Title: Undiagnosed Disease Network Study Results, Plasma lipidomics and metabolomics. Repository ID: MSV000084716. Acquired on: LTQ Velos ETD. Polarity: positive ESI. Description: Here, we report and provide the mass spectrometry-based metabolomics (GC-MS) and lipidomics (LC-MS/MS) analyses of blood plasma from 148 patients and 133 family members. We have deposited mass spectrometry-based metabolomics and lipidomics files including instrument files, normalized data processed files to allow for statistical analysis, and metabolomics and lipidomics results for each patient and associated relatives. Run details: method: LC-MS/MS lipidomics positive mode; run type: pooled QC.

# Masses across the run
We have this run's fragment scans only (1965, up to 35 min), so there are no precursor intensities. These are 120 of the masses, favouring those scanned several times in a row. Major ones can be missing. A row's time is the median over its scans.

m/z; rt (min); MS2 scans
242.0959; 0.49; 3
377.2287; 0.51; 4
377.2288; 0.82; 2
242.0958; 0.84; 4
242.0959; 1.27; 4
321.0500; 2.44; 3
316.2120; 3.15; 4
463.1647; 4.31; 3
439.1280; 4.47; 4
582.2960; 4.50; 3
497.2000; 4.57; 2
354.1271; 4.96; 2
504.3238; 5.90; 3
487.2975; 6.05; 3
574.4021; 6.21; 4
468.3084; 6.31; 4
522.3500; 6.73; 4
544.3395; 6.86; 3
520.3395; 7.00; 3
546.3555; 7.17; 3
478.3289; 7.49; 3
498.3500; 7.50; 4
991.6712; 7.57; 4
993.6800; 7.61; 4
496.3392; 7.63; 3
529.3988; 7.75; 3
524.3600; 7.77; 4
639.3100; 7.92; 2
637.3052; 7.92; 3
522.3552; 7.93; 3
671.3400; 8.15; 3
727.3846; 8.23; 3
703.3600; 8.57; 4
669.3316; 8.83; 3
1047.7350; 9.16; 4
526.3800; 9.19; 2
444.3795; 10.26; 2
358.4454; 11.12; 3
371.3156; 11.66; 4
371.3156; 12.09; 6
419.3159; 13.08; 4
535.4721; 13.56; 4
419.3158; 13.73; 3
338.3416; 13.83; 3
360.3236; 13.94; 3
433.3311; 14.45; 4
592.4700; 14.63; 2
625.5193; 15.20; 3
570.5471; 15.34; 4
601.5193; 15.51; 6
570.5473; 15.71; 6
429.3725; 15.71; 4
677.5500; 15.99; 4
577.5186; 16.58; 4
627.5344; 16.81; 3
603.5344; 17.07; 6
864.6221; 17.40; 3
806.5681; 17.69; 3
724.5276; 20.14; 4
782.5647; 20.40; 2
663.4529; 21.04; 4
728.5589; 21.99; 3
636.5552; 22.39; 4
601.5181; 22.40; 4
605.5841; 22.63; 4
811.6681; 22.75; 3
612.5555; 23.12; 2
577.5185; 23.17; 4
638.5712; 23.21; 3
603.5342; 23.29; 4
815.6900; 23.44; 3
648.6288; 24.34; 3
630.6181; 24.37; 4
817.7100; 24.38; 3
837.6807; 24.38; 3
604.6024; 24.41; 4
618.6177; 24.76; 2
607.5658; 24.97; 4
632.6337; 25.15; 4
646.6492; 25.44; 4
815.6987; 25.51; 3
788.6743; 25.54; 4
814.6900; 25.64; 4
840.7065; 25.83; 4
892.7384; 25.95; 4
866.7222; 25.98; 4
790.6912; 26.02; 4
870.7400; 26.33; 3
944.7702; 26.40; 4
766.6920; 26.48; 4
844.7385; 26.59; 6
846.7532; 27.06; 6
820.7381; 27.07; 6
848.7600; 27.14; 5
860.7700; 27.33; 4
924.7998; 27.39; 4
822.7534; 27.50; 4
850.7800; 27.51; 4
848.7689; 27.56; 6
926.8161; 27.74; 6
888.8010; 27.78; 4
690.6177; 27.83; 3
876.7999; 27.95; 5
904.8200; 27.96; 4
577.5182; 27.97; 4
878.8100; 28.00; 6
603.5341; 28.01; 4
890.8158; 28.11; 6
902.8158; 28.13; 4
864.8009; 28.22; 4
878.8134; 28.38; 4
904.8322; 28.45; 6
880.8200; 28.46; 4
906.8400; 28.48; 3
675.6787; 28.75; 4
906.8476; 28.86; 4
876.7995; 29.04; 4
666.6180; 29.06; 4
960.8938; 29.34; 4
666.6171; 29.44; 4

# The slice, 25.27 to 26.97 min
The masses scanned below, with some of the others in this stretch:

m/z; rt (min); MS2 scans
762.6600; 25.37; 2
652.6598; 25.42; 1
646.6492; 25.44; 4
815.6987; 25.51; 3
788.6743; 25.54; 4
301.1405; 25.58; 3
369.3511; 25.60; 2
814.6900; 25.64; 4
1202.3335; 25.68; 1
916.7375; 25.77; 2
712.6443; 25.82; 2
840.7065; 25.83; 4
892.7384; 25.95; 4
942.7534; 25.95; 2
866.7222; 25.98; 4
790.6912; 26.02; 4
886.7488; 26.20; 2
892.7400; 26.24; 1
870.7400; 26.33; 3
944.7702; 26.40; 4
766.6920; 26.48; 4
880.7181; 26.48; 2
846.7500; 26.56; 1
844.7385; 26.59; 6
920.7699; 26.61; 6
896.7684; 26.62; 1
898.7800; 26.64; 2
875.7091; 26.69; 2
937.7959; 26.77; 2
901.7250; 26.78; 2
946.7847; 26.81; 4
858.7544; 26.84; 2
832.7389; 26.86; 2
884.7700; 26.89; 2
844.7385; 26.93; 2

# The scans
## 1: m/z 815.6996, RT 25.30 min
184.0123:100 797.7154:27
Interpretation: Best ion formula, uncertain: C47H96N2O6P+. This scan alone may not settle the call.

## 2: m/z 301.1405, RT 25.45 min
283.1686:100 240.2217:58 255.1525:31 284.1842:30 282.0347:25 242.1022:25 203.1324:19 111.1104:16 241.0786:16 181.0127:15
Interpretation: Best ion formula, uncertain: C16H22NaO4+. This scan alone may not settle the call. Much of the strong signal is not assigned to this ion.

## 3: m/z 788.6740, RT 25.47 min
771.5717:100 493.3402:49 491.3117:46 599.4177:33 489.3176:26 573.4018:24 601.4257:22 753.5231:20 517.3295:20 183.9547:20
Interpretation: Composition C49H90NO6+; not identified further. This scan alone may not settle the call. Much of the strong signal is not assigned to this ion.

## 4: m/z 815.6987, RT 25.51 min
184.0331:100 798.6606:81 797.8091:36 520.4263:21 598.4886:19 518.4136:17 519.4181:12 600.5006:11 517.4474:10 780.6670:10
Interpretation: Best ion formula, uncertain: C51H92NO6+. The selected precursor is its M+1 isotope peak.

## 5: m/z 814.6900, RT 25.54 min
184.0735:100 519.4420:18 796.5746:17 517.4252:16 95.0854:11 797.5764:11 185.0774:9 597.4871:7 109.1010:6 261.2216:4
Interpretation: By mass alone: 109.1010 C8H13+, 95.0854 C7H11+.

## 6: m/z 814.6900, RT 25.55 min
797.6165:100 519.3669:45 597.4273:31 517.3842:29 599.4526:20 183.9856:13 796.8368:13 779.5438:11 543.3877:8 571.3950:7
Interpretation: Composition C51H92NO6+; not identified further. This scan alone may not settle the call. Much of the strong signal is not assigned to this ion.

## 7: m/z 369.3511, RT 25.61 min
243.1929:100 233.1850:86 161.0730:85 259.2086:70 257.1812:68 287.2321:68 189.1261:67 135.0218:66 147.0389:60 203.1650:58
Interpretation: Composition C27H45+; not identified further. This scan alone may not settle the call. Much of the strong signal is not assigned to this ion.

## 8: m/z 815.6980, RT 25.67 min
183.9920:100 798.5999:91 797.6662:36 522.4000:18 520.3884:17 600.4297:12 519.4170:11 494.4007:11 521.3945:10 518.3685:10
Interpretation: Best ion formula, uncertain: C47H96N2O6P+. This scan alone may not settle the call. Confidence 0.83.
Assigned peaks: 519.4170 = C29H60O5P+ | 183.9920 = C7H5O4P+•

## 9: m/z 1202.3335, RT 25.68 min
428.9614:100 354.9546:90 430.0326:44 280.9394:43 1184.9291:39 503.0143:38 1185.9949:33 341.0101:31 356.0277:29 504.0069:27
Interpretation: Likely siloxane background ion. This scan alone may not settle the call. Confidence 0.93.

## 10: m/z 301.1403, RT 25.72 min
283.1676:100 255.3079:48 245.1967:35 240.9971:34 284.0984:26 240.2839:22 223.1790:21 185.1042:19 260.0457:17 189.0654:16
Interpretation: Best ion formula, uncertain: C16H22NaO4+. This scan alone may not settle the call. Much of the strong signal is not assigned to this ion.

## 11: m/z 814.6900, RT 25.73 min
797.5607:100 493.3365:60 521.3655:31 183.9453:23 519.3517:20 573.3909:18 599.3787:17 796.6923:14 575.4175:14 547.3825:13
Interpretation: Composition C51H92NO6+; not identified further. This scan alone may not settle the call. Much of the strong signal is not assigned to this ion.

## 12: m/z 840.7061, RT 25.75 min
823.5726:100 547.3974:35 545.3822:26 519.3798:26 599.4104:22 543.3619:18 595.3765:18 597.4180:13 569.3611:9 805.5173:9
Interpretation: Best ion formula, uncertain: C53H94NO6+. Much of the strong signal is not assigned to this ion.

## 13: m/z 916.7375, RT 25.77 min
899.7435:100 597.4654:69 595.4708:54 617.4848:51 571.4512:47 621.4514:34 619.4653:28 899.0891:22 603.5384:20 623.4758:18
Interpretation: Best ion formula, uncertain: C59H98NO6+. Confidence 0.87. Class: Glycerolipids.
Assigned peaks: 621.4514 = C40H61O5+ | 603.5384 = C42H69NO+• | 597.4654 = C42H61O2+ | 595.4708 = C39H63O4+ | 571.4512 = C40H59O2+

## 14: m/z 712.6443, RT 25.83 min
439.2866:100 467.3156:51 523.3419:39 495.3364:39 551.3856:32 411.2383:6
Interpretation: Best ion formula, uncertain: C43H86NO6+. Much of the strong signal is not assigned to this ion.

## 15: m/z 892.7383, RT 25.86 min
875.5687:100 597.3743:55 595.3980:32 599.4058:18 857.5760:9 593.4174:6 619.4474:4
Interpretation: Best ion formula, uncertain: C57H98NO6+. Much of the strong signal is not assigned to this ion.

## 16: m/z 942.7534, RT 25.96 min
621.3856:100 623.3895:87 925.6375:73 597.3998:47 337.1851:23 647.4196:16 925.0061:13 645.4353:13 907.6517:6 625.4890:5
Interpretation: Best ion formula, uncertain: C61H100NO6+. Much of the strong signal is not assigned to this ion.

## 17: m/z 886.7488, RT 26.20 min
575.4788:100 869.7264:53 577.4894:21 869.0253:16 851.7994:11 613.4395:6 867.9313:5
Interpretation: Best ion formula, uncertain: C55H100NO7+. This scan alone may not settle the call.

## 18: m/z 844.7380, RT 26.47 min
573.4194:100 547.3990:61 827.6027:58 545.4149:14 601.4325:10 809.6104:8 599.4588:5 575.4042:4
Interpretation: Composition C53H98NO6+; not identified further. This scan alone may not settle the call. Much of the strong signal is not assigned to this ion.

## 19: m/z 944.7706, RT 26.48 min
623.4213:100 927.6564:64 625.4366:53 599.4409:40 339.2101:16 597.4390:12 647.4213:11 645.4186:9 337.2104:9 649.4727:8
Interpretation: Best ion formula, uncertain: C61H102NO6+.

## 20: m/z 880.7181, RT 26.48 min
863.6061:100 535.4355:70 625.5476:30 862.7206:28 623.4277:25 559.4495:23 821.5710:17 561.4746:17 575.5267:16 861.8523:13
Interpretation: Best ion formula, uncertain: C52H99NO7P+. This scan alone may not settle the call.

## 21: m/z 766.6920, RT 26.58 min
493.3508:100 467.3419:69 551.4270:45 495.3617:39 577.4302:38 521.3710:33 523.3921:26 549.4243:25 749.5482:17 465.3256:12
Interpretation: Best ion formula, uncertain: C47H92NO6+. This scan alone may not settle the call. Much of the strong signal is not assigned to this ion.

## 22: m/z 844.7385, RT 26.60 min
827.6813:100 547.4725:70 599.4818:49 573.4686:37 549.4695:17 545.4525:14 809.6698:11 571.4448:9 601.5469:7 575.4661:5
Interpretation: Composition C53H98NO6+; not identified further. This scan alone may not settle the call. Much of the strong signal is not assigned to this ion.

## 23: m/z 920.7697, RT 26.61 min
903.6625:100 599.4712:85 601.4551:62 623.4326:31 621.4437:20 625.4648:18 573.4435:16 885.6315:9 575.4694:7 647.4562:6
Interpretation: Best ion formula, uncertain: C59H102NO6+.

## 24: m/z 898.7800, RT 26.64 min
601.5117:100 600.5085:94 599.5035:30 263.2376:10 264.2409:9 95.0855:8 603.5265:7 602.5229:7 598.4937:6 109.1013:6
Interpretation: Best ion formula, uncertain: C57H102NO6+. The selected precursor is its M+2 isotope peak.

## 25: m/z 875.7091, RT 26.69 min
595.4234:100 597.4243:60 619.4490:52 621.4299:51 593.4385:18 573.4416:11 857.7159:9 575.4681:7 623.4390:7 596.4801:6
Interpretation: Composition C55H96NaO6+; not identified further. This scan alone may not settle the call. Much of the strong signal is not assigned to this ion.

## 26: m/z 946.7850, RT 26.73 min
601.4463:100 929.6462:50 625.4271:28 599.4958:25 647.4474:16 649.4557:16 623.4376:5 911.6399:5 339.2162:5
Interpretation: Ion C61H104NO6+, likely [M+NH4]+ of C61H100O6; structure open.

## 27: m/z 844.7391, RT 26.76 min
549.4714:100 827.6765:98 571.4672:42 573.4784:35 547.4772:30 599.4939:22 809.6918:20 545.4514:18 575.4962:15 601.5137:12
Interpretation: Composition C53H98NO6+; not identified further.

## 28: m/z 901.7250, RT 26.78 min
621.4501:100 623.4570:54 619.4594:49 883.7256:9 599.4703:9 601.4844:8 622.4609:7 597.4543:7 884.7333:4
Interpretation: Composition C57H98NaO6+; not identified further. This scan alone may not settle the call.

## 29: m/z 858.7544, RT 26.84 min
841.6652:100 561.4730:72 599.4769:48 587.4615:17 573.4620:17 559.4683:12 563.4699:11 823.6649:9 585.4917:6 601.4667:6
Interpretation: Best ion formula, uncertain: C54H100NO6+. Much of the strong signal is not assigned to this ion.

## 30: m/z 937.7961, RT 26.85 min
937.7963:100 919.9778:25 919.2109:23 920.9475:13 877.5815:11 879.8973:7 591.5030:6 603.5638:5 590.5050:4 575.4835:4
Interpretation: Best ion formula, uncertain: C59H105N2O6+. Another ion of the same compound would help confirm this.

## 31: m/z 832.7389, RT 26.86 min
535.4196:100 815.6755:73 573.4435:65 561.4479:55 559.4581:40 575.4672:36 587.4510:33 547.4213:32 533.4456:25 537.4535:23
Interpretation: Composition C52H98NO6+; not identified further. This scan alone may not settle the call.

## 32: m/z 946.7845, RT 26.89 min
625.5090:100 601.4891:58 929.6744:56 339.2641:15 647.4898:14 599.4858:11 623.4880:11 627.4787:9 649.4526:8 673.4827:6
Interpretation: Composition C61H104NO6+; not identified further.

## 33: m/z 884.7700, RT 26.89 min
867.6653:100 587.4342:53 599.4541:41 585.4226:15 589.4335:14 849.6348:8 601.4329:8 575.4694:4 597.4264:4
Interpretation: Best ion formula, uncertain: C56H102NO6+. Much of the strong signal is not assigned to this ion.

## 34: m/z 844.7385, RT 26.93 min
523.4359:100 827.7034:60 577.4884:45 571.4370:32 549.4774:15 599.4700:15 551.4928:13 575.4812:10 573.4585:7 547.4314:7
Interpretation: Best ion formula, uncertain: C53H98NO6+.

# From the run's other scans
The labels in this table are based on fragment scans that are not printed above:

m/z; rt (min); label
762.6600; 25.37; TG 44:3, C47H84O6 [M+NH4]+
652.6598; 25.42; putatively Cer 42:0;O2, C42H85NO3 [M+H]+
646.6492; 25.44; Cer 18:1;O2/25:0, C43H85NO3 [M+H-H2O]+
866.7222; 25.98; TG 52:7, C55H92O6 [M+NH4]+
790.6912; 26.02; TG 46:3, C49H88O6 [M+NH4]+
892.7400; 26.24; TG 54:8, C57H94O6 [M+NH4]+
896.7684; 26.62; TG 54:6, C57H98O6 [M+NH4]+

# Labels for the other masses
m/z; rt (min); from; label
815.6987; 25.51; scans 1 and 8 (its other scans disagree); tentatively C47H96N2O6P+
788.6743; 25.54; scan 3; probably C49H90NO6+ (the spectrum may be mixed)
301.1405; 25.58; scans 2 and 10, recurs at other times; tentatively C16H22NaO4+ (the spectrum may be mixed) (perhaps background, or a peak's tail)
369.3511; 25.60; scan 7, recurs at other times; probably C27H45+ (the spectrum may be mixed) (perhaps background, or a peak's tail)
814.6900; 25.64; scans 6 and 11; probably C51H92NO6+ (the spectrum may be mixed)
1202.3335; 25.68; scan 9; probably a siloxane background ion
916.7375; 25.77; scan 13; tentatively C59H98NO6+
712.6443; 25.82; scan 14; tentatively C43H86NO6+ (the spectrum may be mixed)
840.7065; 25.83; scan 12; tentatively C53H94NO6+ (the spectrum may be mixed)
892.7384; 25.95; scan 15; tentatively C57H98NO6+ (the spectrum may be mixed)
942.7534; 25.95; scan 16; tentatively C61H100NO6+ (the spectrum may be mixed)
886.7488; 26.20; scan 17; tentatively C55H100NO7+
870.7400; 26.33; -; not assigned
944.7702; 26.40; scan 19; tentatively C61H102NO6+
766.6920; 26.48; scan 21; tentatively C47H92NO6+ (the spectrum may be mixed)
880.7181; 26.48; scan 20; tentatively C52H99NO7P+
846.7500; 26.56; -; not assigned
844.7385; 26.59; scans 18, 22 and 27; probably C53H98NO6+ (the spectrum may be mixed)
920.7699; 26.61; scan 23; tentatively C59H102NO6+
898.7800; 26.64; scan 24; perhaps an isotope peak of C57H102NO6+
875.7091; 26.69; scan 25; probably C55H96NaO6+ (the spectrum may be mixed)
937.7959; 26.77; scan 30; tentatively C59H105N2O6+
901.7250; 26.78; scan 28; probably C57H98NaO6+
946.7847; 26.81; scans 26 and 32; probably C61H100O6 [M+NH4]+
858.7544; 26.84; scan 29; tentatively C54H100NO6+ (the spectrum may be mixed)
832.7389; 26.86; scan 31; probably C52H98NO6+
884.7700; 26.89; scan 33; tentatively C56H102NO6+ (the spectrum may be mixed)
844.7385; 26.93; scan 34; tentatively C53H98NO6+